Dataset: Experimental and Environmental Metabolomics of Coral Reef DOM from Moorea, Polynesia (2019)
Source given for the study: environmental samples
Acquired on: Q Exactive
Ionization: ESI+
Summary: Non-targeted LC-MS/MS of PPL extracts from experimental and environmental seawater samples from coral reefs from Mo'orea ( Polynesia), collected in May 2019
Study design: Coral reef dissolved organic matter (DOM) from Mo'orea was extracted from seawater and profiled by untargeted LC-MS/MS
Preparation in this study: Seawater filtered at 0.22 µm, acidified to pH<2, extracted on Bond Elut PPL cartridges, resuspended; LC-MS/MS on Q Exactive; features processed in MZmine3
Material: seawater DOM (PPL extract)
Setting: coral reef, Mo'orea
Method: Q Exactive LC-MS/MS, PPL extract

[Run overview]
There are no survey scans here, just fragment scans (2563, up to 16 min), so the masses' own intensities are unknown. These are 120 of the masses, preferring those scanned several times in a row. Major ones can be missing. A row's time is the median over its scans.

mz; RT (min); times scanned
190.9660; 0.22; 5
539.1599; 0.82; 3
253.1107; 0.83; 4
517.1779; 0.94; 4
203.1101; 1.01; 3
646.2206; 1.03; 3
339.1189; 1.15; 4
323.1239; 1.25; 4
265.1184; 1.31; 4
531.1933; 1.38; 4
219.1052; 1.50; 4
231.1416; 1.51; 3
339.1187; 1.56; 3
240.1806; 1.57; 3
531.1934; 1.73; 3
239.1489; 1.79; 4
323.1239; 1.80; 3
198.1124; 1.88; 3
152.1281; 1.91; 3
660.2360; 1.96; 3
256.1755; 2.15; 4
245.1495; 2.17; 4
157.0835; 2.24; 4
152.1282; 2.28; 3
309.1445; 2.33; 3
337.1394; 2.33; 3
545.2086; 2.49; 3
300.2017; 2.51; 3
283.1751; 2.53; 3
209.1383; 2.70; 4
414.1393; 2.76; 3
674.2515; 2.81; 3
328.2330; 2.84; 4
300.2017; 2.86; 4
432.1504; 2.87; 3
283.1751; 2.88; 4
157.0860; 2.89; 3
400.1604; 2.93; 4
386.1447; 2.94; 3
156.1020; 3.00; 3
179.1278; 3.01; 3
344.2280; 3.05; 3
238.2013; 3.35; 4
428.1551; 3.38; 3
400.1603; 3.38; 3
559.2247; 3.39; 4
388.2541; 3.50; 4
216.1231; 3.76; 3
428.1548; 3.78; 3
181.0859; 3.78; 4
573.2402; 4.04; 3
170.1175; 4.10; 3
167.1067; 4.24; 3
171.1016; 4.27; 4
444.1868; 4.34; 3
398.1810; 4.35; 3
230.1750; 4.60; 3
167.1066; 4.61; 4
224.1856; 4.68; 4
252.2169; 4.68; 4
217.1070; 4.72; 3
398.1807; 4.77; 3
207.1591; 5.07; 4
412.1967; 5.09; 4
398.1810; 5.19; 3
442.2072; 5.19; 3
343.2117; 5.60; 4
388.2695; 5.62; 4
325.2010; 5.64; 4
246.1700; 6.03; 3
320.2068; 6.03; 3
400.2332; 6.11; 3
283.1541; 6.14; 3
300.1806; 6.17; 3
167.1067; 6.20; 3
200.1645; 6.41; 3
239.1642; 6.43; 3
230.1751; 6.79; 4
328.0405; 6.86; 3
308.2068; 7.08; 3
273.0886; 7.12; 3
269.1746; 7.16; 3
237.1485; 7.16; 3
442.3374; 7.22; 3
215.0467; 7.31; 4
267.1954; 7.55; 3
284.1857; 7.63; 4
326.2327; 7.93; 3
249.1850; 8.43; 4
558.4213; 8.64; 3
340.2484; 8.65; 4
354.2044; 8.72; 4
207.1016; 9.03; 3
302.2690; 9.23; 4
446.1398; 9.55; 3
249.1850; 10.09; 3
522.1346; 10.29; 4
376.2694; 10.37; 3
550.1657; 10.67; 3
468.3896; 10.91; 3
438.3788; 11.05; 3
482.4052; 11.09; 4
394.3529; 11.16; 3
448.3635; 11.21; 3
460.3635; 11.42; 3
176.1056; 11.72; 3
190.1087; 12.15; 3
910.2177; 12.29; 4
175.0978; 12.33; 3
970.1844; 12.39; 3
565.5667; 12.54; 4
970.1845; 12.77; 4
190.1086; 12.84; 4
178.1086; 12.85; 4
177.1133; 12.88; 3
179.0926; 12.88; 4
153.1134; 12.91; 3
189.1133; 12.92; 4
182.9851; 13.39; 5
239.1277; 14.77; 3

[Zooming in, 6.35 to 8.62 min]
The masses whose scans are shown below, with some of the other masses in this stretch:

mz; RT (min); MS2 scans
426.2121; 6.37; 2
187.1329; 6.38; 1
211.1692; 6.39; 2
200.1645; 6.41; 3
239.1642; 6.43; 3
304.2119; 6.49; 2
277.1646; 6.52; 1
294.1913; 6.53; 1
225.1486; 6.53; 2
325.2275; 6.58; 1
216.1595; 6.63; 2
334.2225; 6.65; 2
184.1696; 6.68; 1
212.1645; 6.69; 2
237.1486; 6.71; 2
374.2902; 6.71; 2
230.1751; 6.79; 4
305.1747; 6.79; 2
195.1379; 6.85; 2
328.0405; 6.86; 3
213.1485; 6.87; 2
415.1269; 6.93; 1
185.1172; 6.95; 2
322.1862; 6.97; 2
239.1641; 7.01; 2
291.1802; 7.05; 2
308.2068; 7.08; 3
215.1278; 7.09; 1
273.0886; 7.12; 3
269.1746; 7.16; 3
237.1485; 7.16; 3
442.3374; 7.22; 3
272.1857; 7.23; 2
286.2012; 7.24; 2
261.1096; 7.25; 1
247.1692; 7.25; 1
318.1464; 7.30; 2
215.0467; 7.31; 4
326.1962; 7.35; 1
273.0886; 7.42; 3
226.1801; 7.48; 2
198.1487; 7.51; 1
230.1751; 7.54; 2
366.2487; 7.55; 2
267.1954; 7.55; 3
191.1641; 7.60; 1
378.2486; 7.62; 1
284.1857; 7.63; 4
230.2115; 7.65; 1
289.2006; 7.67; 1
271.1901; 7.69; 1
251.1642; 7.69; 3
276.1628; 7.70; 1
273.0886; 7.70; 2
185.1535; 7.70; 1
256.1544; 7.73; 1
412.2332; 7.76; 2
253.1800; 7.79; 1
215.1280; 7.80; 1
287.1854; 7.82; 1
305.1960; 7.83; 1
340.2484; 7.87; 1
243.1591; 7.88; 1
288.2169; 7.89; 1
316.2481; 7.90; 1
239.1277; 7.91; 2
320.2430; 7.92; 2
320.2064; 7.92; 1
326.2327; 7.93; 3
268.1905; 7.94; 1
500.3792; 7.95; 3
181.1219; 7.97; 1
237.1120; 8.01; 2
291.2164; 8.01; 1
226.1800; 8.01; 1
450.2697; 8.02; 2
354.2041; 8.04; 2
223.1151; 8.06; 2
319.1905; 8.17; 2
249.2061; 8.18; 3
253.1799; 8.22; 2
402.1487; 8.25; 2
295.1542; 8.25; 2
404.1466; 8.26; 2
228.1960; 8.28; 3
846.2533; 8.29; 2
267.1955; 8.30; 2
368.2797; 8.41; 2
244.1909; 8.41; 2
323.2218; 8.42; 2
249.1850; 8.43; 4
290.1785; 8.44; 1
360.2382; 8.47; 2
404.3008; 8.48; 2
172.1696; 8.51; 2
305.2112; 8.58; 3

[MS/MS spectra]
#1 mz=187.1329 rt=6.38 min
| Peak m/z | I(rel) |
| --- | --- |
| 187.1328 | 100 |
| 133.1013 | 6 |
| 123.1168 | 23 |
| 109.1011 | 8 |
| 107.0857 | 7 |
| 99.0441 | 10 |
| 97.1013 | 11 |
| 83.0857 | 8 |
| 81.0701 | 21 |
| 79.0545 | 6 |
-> Ion formula C10H19O3+; adduct and structure open. (p = 1.00).
Assigned peaks:
  79.0545 C6H7+
  81.0701 C6H9+
  83.0857 C6H11+
  97.1013 C7H13+
  99.0441 C5H7O2+
  107.0857 C8H11+
  109.1011 C8H13+
  123.1168 C9H15+
  133.1013 C10H13+
  187.1328 C10H19O3+ precursor

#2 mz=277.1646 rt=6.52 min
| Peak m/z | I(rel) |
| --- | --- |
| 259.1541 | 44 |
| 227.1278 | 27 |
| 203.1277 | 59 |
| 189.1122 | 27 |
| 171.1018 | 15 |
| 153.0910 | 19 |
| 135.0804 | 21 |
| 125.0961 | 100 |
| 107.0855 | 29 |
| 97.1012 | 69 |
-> C13H25O6+; most likely C13H24O6 as [M+H]+. No structure assigned. (p = 1.00).
Assigned peaks:
  97.1012 C7H13+
  107.0855 C8H11+
  125.0961 C8H13O+
  135.0804 C9H11O+
  171.1018 C9H15O3+
  189.1122 C9H17O4+
  203.1277 C10H19O4+
  227.1278 C12H19O4+
  259.1541 C13H23O5+
Chance of each structure for C13H24O6 [M+H]+:
  9-O-(2,3-dihydroxypropyl) 1-O-methyl nonanedioate, COC(=O)CCCCCCCC(=O)OCC(O)CO (in silico): 0.07
  not listed: 0.93

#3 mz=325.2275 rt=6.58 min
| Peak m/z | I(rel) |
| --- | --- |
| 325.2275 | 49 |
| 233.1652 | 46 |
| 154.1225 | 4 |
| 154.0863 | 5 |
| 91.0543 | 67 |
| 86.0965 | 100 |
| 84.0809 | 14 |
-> Level 2: Denatonium | C21H29N2O | [M]+ | CC[N+](CC)(CC(=O)Nc1c(C)cccc1C)Cc1ccccc1.
Assigned peaks:
  84.0809 C5H10N+
  86.0965 C5H12N+
  91.0543 C7H7+ benzyl/tropylium
  233.1652 C14H21N2O+
  325.2275 C21H29N2O+ precursor

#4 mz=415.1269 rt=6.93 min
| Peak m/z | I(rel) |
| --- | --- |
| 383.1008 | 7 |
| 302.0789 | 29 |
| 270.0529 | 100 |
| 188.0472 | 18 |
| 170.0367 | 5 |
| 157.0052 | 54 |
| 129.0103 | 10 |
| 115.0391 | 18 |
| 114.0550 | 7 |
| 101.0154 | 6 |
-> Ranked ion formulas (unconfirmed): C18H24ClN2O7+ 0.14. Fragments with one fitting formula: 115.0391 C5H7O3+, 114.0550 C5H8NO2+.

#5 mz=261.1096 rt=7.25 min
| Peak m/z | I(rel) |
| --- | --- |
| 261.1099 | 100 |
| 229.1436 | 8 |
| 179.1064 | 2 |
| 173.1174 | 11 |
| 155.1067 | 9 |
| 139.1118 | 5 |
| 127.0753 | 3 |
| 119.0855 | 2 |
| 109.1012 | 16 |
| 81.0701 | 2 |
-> C13H18NaO4+; most likely C13H18O4 as [M+Na]+. No structure assigned. A better scan would help confirm this. (p = 0.82).
Assigned peaks:
  81.0701 C6H9+
  109.1012 C8H13+
  119.0855 C9H11+
  127.0753 C7H11O2+
  139.1118 C9H15O+
  155.1067 C9H15O2+
  173.1174 C9H17O3+
  179.1064 C11H15O2+
  261.1099 C13H18NaO4+ precursor

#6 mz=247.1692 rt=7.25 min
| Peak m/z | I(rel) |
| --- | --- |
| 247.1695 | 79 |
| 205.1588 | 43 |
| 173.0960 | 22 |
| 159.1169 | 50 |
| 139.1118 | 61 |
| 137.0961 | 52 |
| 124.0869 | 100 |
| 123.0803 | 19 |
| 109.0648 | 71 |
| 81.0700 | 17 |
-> Ion formula C16H23O2+; adduct and structure open. (p = 1.00).
Assigned peaks:
  81.0700 C6H9+
  109.0648 C7H9O+
  123.0803 C8H11O+
  137.0961 C9H13O+
  139.1118 C9H15O+
  159.1169 C12H15+
  173.0960 C12H13O+
  205.1588 C14H21O+
  247.1695 C16H23O2+ precursor

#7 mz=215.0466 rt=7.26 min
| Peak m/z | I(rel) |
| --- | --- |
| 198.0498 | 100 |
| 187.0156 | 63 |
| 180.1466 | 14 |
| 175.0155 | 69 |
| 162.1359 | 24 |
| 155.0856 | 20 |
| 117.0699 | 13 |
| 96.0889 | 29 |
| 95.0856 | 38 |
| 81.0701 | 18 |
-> Neutral losses: C2H4 to 187.0156, H3PO4 to 117.0699. Fragments with one fitting formula: 117.0699 C9H9+, 95.0856 C7H11+, 81.0701 C6H9+.

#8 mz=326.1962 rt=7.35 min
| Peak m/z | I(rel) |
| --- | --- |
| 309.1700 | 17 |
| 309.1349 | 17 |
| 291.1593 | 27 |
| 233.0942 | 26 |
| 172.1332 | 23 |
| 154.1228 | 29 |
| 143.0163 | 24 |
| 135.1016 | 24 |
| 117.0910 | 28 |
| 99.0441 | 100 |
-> C17H28NO5+; most likely C17H27NO5 as [M+H]+. No structure assigned. (p = 0.77).
Assigned peaks:
  99.0441 C5H7O2+
  117.0910 C6H13O2+
  135.1016 C6H15O3+
  154.1228 C9H16NO+
  172.1332 C9H18NO2+
  291.1593 C17H23O4+
  309.1700 C17H25O5+

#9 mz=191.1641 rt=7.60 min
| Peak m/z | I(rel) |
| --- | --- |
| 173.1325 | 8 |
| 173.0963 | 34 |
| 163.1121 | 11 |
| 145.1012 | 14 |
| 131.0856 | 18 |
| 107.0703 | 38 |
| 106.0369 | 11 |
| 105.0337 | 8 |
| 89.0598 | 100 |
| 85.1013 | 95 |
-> C10H23O3+; most likely C10H22O3 as [M+H]+. No structure assigned. (p = 0.98). Likely class: Organooxygen compounds.
Assigned peaks:
  85.1013 C6H13+
  89.0598 C4H9O2+
  107.0703 C4H11O3+
Chance of each structure for C10H22O3 [M+H]+:
  2-[2-(Hexyloxy)ethoxy]ethanol, CCCCCCOCCOCCO: 0.29
  2-[2-(3-methylpentoxy)ethoxy]ethanol, CCC(C)CCOCCOCCO: 0.04
  not listed: 0.67

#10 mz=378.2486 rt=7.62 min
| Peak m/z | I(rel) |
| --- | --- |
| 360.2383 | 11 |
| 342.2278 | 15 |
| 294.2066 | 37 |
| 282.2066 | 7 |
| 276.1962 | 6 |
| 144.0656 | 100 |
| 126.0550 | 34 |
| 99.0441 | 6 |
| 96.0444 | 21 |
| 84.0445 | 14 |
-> Ion formula C18H36NO7+; adduct and structure open. (p = 1.00).
Assigned peaks:
  84.0445 C4H6NO+
  96.0444 C5H6NO+
  99.0441 C5H7O2+
  126.0550 C6H8NO2+
  144.0656 C6H10NO3+
  276.1962 C17H26NO2+
  282.2066 C16H28NO3+
  294.2066 C17H28NO3+
  342.2278 C18H32NO5+
  360.2383 C18H34NO6+

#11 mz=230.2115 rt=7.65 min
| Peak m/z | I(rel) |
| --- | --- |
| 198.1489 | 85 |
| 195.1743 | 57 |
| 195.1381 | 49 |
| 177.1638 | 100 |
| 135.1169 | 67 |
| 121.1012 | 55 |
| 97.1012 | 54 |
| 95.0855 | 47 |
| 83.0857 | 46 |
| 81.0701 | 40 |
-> Ion formula C13H28NO2+; adduct and structure open. (p = 1.00).
Assigned peaks:
  81.0701 C6H9+
  83.0857 C6H11+
  95.0855 C7H11+
  97.1012 C7H13+
  121.1012 C9H13+
  135.1169 C10H15+
  177.1638 C13H21+
  195.1743 C13H23O+

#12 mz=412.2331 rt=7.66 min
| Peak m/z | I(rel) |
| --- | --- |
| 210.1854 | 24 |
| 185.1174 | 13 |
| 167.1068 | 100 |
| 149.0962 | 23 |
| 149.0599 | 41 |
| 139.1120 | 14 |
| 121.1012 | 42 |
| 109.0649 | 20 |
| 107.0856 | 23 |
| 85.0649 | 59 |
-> Ion formula C21H34NO7+; adduct and structure open. (p = 0.90).
Assigned peaks:
  85.0649 C5H9O+
  107.0856 C8H11+
  109.0649 C7H9O+
  121.1012 C9H13+
  139.1120 C9H15O+
  149.0599 C9H9O2+
  149.0962 C10H13O+
  167.1068 C10H15O2+
  185.1174 C10H17O3+
  210.1854 C13H24NO+

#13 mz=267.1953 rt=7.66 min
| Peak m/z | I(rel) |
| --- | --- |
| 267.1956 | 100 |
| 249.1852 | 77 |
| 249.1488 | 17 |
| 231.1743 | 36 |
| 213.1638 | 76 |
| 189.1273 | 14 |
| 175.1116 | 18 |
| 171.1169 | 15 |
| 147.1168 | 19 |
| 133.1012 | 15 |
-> C16H27O3+; most likely C16H26O3 as [M+H]+. No structure assigned. (p = 0.93).
Assigned peaks:
  133.1012 C10H13+
  147.1168 C11H15+
  171.1169 C13H15+
  189.1273 C13H17O+
  213.1638 C16H21+
  231.1743 C16H23O+
  249.1852 C16H25O2+
  267.1956 C16H27O3+ precursor

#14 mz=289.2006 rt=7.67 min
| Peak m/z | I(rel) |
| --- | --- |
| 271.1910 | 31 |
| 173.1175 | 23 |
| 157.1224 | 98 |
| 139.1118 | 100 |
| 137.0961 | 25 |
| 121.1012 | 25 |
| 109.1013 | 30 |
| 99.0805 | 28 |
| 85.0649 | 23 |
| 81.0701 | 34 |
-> Ion formula C15H29O5+; adduct and structure open. (p = 0.98).
Assigned peaks:
  81.0701 C6H9+
  85.0649 C5H9O+
  99.0805 C6H11O+
  109.1013 C8H13+
  121.1012 C9H13+
  137.0961 C9H13O+
  139.1118 C9H15O+
  157.1224 C9H17O2+
  173.1175 C9H17O3+
  271.1910 C15H27O4+

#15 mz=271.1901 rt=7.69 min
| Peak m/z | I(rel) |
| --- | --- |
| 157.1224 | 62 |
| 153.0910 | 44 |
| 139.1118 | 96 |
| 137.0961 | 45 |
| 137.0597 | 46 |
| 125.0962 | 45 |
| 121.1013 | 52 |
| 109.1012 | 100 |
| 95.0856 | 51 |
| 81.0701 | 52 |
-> Ion formula C15H27O4+; adduct and structure open. (p = 1.00).
Assigned peaks:
  81.0701 C6H9+
  95.0856 C7H11+
  109.1012 C8H13+
  121.1013 C9H13+
  125.0962 C8H13O+
  137.0597 C8H9O2+
  137.0961 C9H13O+
  139.1118 C9H15O+
  153.0910 C9H13O2+
  157.1224 C9H17O2+

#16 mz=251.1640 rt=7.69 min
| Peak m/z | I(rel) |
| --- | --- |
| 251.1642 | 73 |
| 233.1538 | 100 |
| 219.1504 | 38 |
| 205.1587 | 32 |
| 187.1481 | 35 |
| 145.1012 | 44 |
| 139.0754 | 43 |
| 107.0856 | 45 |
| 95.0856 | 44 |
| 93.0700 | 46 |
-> Level 3: related to the [M+H-H2O]+ ion of artemisinin, CC1CCC2C(C)C(=O)OC3OC4(C)CCC1C32OO4, with +H2 -O (-13.9793 Da). (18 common, 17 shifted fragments) Ion formula C15H23O3+. Treat the relationship as a lead only.
Assigned peaks:
  93.0700 C7H9+
  95.0856 C7H11+
  107.0856 C8H11+
  145.1012 C11H13+
  187.1481 C14H19+
  205.1587 C14H21O+
  233.1538 C15H21O2+
  251.1642 C15H23O3+ precursor

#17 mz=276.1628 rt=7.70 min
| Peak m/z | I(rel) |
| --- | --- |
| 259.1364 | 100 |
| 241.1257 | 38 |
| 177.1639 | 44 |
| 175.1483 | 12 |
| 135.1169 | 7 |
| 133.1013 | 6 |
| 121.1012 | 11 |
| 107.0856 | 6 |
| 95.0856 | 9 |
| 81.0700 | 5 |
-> Ion formula C13H26NO3S+; adduct and structure open. (p = 1.00).
Assigned peaks:
  81.0700 C6H9+
  95.0856 C7H11+
  107.0856 C8H11+
  121.1012 C9H13+
  133.1013 C10H13+
  135.1169 C10H15+
  175.1483 C13H19+
  177.1639 C13H21+
  241.1257 C13H21O2S+
  259.1364 C13H23O3S+

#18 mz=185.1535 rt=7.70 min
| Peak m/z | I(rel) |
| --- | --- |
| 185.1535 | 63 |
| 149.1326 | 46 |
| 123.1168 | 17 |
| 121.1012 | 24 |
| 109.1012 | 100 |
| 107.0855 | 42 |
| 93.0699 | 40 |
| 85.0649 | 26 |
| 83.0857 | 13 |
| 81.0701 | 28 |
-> C11H21O2+; most likely C11H20O2 as [M+H]+. No structure assigned. (p = 0.89).
Assigned peaks:
  81.0701 C6H9+
  83.0857 C6H11+
  85.0649 C5H9O+
  93.0699 C7H9+
  107.0855 C8H11+
  109.1012 C8H13+
  121.1012 C9H13+
  123.1168 C9H15+
  149.1326 C11H17+
  185.1535 C11H21O2+ precursor

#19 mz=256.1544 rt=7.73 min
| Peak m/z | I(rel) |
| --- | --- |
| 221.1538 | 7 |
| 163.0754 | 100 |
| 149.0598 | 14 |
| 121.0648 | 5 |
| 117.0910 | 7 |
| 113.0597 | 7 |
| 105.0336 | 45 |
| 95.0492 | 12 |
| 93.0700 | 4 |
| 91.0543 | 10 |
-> C13H22NO4+; most likely C13H18O4 as [M+NH4]+. No structure assigned. (p = 0.98).
Assigned peaks:
  91.0543 C7H7+
  93.0700 C7H9+
  95.0492 C6H7O+
  105.0336 C7H5O+
  113.0597 C6H9O2+
  117.0910 C6H13O2+
  121.0648 C8H9O+
  163.0754 C10H11O2+
Chance of each structure for C13H18O4 [M+NH4]+:
  1-(2-hydroxypropoxy)propan-2-yl benzoate, CC(O)COCC(C)OC(=O)c1ccccc1: 0.08
  2-(2-hydroxypropoxy)propyl benzoate, CC(O)COC(C)COC(=O)c1ccccc1: 0.05
  3-(3-hydroxypropoxy)propyl benzoate, O=C(OCCCOCCCO)c1ccccc1: 0.04
  not listed: 0.83

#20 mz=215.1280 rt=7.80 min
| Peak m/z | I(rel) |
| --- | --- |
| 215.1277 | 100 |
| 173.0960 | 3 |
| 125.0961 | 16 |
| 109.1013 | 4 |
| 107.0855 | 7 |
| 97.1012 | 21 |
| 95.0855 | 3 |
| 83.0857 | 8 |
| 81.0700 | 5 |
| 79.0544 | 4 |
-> Ion formula C11H19O4+; adduct and structure open. (p = 1.00).
Assigned peaks:
  79.0544 C6H7+
  81.0700 C6H9+
  83.0857 C6H11+
  95.0855 C7H11+
  97.1012 C7H13+
  107.0855 C8H11+
  109.1013 C8H13+
  125.0961 C8H13O+
  215.1277 C11H19O4+ precursor

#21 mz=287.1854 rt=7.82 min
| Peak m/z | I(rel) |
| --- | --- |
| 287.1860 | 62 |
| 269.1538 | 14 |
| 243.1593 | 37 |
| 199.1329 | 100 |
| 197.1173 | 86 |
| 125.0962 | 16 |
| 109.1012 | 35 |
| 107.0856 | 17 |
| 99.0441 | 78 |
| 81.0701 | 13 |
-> Ion formula probably C15H27O5+. (p = 0.84).
Assigned peaks:
  81.0701 C6H9+
  99.0441 C5H7O2+
  107.0856 C8H11+
  109.1012 C8H13+
  125.0962 C8H13O+
  197.1173 C11H17O3+
  199.1329 C11H19O3+
  243.1593 C13H23O4+
  287.1860 C15H27O5+ precursor

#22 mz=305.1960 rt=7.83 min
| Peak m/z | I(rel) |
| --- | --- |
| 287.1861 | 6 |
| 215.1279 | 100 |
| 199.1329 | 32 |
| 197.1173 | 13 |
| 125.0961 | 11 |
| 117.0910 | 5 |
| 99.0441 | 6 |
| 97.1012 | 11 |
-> Tentatively 9-[2-(2-ethoxyethoxy)ethoxy]-9-oxononanoic acid, CCOCCOCCOC(=O)CCCCCCCC(=O)O or a related isomer (C15H28O6, [M+H]+). (p = 0.51).
Assigned peaks:
  97.1012 C7H13+
  99.0441 C5H7O2+
  117.0910 C6H13O2+
  125.0961 C8H13O+
  199.1329 C11H19O3+
  215.1279 C11H19O4+
  287.1861 C15H27O5+
Chance of each structure for C15H28O6 [M+H]+:
  9-[2-(2-ethoxyethoxy)ethoxy]-9-oxononanoic acid, CCOCCOCCOC(=O)CCCCCCCC(=O)O: 0.35
  not listed: 0.65

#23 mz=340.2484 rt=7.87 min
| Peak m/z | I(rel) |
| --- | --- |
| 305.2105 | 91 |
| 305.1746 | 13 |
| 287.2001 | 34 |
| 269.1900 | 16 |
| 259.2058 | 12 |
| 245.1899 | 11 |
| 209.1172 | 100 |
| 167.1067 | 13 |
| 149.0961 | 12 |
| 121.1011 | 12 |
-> C19H34NO4+; most likely C19H30O4 as [M+NH4]+. No structure assigned. (p = 0.93).
Assigned peaks:
  121.1011 C9H13+
  149.0961 C10H13O+
  167.1067 C10H15O2+
  209.1172 C12H17O3+
  245.1899 C17H25O+
  259.2058 C18H27O+
  269.1900 C19H25O+
  287.2001 C19H27O2+
  305.2105 C19H29O3+

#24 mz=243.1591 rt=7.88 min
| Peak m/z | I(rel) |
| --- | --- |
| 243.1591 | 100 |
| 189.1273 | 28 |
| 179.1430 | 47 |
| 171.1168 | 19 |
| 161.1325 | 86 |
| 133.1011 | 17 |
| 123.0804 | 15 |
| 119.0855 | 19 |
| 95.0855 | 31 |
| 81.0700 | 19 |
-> Ion formula C13H23O4+; adduct and structure open. (p = 1.00). Likely class: Fatty Acyls.
Assigned peaks:
  81.0700 C6H9+
  95.0855 C7H11+
  119.0855 C9H11+
  123.0804 C8H11O+
  133.1011 C10H13+
  161.1325 C12H17+
  171.1168 C13H15+
  179.1430 C12H19O+
  189.1273 C13H17O+
  243.1591 C13H23O4+ precursor

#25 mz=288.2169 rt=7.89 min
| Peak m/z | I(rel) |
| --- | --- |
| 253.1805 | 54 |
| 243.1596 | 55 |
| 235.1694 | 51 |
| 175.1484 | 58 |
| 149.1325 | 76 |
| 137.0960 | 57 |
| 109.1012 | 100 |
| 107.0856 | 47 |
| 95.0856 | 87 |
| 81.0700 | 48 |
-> Ion formula C15H30NO4+; adduct and structure open. (p = 1.00).
Assigned peaks:
  81.0700 C6H9+
  95.0856 C7H11+
  107.0856 C8H11+
  109.1012 C8H13+
  137.0960 C9H13O+
  149.1325 C11H17+
  175.1484 C13H19+
  235.1694 C15H23O2+
  243.1596 C13H23O4+
  253.1805 C15H25O3+

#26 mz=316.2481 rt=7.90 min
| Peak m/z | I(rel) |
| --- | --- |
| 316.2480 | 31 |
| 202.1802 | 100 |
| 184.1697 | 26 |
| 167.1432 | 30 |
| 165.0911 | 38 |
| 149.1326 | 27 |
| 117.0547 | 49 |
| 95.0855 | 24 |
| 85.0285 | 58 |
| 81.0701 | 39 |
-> Ion formula C17H34NO4+; adduct and structure open. (p = 0.94).
Assigned peaks:
  81.0701 C6H9+
  85.0285 C4H5O2+
  95.0855 C7H11+
  117.0547 C5H9O3+
  149.1326 C11H17+
  165.0911 C10H13O2+
  167.1432 C11H19O+
  184.1697 C11H22NO+
  202.1802 C11H24NO2+
  316.2480 C17H34NO4+ precursor

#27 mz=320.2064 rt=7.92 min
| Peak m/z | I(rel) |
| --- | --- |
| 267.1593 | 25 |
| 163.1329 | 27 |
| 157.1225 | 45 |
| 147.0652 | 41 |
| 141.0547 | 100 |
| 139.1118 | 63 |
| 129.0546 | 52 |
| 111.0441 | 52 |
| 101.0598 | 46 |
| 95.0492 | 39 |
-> C15H30NO6+; most likely C15H26O6 as [M+NH4]+. No structure assigned. (p = 0.96).
Assigned peaks:
  95.0492 C6H7O+
  101.0598 C5H9O2+
  111.0441 C6H7O2+
  129.0546 C6H9O3+
  139.1118 C9H15O+
  141.0547 C7H9O3+
  147.0652 C6H11O4+
  157.1225 C9H17O2+
  163.1329 C8H19O3+
  267.1593 C15H23O4+

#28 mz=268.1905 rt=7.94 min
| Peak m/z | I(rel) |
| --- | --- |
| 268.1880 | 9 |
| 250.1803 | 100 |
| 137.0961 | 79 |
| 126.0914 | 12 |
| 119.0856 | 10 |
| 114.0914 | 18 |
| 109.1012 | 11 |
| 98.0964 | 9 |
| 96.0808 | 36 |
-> Ion formula C15H26NO3+; adduct and structure open. (p = 1.00).
Assigned peaks:
  96.0808 C6H10N+
  98.0964 C6H12N+
  109.1012 C8H13+
  114.0914 C6H12NO+
  119.0856 C9H11+
  126.0914 C7H12NO+
  137.0961 C9H13O+
  250.1803 C15H24NO2+
  268.1880 C15H26NO3+ precursor
Chance of each structure for C15H25NO3 [M+H]+:
  2-[1-[(2-oxoazepan-1-yl)methyl]cyclohexyl]acetic acid, O=C(O)CC1(CN2CCCCCC2=O)CCCCC1: 0.25
  not listed: 0.75

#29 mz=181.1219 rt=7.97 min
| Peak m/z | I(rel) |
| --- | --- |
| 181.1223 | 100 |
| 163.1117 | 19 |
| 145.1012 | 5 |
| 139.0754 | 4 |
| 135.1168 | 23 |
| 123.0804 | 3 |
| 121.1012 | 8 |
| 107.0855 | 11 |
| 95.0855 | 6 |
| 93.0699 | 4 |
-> Putatively Dihydroactinidiolide (C11H16O2, [M+H]+): CC1(C)CCCC2(C)OC(=O)C=C12.
Assigned peaks:
  93.0699 C7H9+
  95.0855 C7H11+
  107.0855 C8H11+
  121.1012 C9H13+
  123.0804 C8H11O+
  135.1168 C10H15+
  139.0754 C8H11O2+
  145.1012 C11H13+
  163.1117 C11H15O+
  181.1223 C11H17O2+ precursor

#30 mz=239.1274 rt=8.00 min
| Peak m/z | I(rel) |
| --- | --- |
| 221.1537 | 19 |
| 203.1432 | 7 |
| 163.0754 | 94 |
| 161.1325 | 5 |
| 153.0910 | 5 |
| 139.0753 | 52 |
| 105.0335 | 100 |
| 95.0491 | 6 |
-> C13H19O4+; most likely C13H18O4 as [M+H]+. No structure assigned. (p = 0.95). Likely class: Benzene and substituted derivatives.
Assigned peaks:
  95.0491 C6H7O+
  105.0335 C7H5O+
  139.0753 C8H11O2+
  153.0910 C9H13O2+
  161.1325 C12H17+
  163.0754 C10H11O2+

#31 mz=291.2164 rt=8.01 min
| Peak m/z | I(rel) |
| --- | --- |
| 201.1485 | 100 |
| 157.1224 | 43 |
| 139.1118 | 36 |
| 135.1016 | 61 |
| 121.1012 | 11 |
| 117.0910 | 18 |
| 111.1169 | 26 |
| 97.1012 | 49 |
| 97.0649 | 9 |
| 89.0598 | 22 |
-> C15H31O5+; most likely C15H30O5 as [M+H]+. No structure assigned. (p = 0.99).
Assigned peaks:
  89.0598 C4H9O2+
  97.0649 C6H9O+
  97.1012 C7H13+
  111.1169 C8H15+
  117.0910 C6H13O2+
  121.1012 C9H13+
  135.1016 C6H15O3+
  139.1118 C9H15O+
  157.1224 C9H17O2+
  201.1485 C11H21O3+

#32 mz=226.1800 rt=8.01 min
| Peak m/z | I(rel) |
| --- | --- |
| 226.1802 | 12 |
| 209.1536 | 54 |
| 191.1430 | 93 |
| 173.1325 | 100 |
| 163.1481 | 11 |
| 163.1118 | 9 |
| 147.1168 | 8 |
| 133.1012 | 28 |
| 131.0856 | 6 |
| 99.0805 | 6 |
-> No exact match. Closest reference: Isolactarorufin, CC1(C)CC2C(C1)C(C)(O)C13CC1(COC3=O)C2O ([M+NH4]+ 284.1856), shifted by -58.0055 (-C2H2O2). 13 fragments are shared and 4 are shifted. Formula C13H20O2, [M+NH4]+. The formula is firmer than the structure.
Assigned peaks:
  131.0856 C10H11+
  133.1012 C10H13+
  147.1168 C11H15+
  163.1481 C12H19+
  173.1325 C13H17+
  191.1430 C13H19O+
  209.1536 C13H21O2+
  226.1802 C13H24NO2+ precursor

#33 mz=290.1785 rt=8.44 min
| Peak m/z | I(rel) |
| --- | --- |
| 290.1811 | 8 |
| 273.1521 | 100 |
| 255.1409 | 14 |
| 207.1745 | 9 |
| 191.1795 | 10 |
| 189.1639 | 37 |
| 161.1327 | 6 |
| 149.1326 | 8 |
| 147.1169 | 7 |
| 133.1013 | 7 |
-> C14H28NO3S+; most likely C14H24O3S as [M+NH4]+. No structure assigned. (p = 0.97).
Assigned peaks:
  133.1013 C10H13+
  147.1169 C11H15+
  149.1326 C11H17+
  161.1327 C12H17+
  189.1639 C14H21+
  191.1795 C14H23+
  207.1745 C14H23O+
  255.1409 C14H23O2S+
  273.1521 C14H25O3S+
  290.1811 C14H28NO3S+ precursor

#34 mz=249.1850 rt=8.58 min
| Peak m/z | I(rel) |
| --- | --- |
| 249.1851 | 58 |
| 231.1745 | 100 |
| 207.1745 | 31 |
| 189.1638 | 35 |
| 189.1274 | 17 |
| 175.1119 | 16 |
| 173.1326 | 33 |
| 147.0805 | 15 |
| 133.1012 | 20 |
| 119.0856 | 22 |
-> Ion formula C16H25O2+; adduct and structure open. (p = 1.00).
Assigned peaks:
  119.0856 C9H11+
  133.1012 C10H13+
  147.0805 C10H11O+
  173.1326 C13H17+
  175.1119 C12H15O+
  189.1274 C13H17O+
  189.1638 C14H21+
  207.1745 C14H23O+
  231.1745 C16H23O+
  249.1851 C16H25O2+ precursor

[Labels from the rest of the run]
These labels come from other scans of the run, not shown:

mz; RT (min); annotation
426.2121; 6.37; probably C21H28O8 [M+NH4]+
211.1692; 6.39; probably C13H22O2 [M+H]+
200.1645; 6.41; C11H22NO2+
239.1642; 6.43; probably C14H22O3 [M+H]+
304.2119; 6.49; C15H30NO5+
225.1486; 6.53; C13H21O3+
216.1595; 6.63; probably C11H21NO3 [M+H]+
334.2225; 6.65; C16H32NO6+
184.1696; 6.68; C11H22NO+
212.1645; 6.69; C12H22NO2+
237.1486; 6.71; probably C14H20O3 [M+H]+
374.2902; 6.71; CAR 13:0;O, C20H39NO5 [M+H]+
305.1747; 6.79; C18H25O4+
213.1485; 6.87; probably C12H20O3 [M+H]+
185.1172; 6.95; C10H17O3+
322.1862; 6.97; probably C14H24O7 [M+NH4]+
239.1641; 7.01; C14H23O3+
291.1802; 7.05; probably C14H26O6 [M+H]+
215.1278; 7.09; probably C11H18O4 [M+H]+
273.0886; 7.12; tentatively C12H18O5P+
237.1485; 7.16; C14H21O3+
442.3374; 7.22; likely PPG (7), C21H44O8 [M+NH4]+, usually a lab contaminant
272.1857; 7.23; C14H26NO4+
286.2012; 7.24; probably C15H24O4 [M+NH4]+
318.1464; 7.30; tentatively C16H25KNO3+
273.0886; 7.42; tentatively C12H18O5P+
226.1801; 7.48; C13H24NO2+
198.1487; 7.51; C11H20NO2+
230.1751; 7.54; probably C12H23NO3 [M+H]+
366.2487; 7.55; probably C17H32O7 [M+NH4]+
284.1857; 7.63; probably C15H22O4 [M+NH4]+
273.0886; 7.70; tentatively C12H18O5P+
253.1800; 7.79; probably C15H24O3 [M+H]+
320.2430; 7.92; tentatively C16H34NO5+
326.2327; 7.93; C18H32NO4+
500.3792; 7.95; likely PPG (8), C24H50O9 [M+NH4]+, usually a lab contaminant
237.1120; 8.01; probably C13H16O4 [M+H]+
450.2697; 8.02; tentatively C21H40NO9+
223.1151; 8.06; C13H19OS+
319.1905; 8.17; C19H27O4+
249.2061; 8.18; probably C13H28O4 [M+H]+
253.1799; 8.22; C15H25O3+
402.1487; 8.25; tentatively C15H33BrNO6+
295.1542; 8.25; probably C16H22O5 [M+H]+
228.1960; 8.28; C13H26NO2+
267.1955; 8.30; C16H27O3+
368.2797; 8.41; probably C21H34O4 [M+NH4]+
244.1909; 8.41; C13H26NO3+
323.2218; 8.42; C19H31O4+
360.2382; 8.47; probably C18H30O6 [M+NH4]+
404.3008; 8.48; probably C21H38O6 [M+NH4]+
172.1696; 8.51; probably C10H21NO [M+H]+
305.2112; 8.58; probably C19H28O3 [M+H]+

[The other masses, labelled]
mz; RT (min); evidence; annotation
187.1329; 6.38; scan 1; C10H19O3+
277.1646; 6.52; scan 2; probably C13H24O6 [M+H]+
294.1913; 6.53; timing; probably [M+NH4]+ of the molecule that gives 277.1646 (C13H24O6)
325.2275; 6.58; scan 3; putatively Denatonium, C21H29N2O [M]+, usually a lab contaminant
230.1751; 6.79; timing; probably [M+NH4]+ of the molecule that gives 213.1485 (C12H20O3)
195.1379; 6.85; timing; probably [M+H-H2O]+ of the molecule that gives 213.1485 (C12H20O3)
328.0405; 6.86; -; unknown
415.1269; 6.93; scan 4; unknown
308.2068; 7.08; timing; probably [M+NH4]+ of the molecule that gives 291.1802 (C14H26O6)
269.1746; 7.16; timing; probably [M+H]+ of the molecule that gives 286.2012 (C15H24O4)
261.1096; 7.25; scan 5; probably C13H18O4 [M+Na]+
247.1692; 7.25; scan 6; C16H23O2+
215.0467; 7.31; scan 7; unknown
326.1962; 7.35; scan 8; probably C17H27NO5 [M+H]+
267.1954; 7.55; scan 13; probably C16H26O3 [M+H]+
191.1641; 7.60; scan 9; probably C10H22O3 [M+H]+
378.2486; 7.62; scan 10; C18H36NO7+
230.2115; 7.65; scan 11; C13H28NO2+
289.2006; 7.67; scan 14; C15H29O5+
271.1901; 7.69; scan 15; C15H27O4+
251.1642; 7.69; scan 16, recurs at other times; C15H23O3+ (perhaps background, or a peak's tail)
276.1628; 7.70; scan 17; C13H26NO3S+
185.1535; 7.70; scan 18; probably C11H20O2 [M+H]+
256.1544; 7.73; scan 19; probably C13H18O4 [M+NH4]+
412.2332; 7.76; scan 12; C21H34NO7+
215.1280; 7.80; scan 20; C11H19O4+
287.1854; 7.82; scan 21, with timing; probably [M+H-H2O]+ of the molecule that gives 305.1960 (C15H28O6)
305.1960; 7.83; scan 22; tentatively 9-[2-(2-ethoxyethoxy)ethoxy]-9-oxononanoic acid or an isomer, C15H28O6 [M+H]+
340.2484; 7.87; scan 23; probably C19H30O4 [M+NH4]+
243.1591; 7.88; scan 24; C13H23O4+
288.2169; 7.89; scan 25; C15H30NO4+
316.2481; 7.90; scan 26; C17H34NO4+
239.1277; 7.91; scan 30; probably C13H18O4 [M+H]+
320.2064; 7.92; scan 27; probably C15H26O6 [M+NH4]+
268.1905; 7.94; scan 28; C15H26NO3+
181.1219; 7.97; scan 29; putatively Dihydroactinidiolide, C11H16O2 [M+H]+
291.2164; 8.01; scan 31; probably C15H30O5 [M+H]+
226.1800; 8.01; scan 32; probably C13H20O2 [M+NH4]+
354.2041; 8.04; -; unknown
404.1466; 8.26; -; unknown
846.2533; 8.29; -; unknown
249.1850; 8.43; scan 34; C16H25O2+
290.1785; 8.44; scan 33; probably C14H24O3S [M+NH4]+

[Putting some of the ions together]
- At 6.52 min, 2 masses probably come from one molecule, C13H24O6: 277.1646 [M+H]+ and 294.1913 [M+NH4]+.
- At 6.87 min, 3 masses probably come from one molecule, C12H20O3: 213.1485 [M+H]+, 230.1751 [M+NH4]+ and 195.1379 [M+H-H2O]+.
- At 7.05 min, 2 masses probably come from one molecule, C14H26O6: 291.1802 [M+H]+ and 308.2068 [M+NH4]+.
- At 7.24 min, 2 masses probably come from one molecule, C15H24O4: 286.2012 [M+NH4]+ and 269.1746 [M+H]+.
- At 7.83 min, 2 masses probably come from one molecule, tentatively 9-[2-(2-ethoxyethoxy)ethoxy]-9-oxononanoic acid or an isomer (C15H28O6): 305.1960 [M+H]+ and 287.1854 [M+H-H2O]+.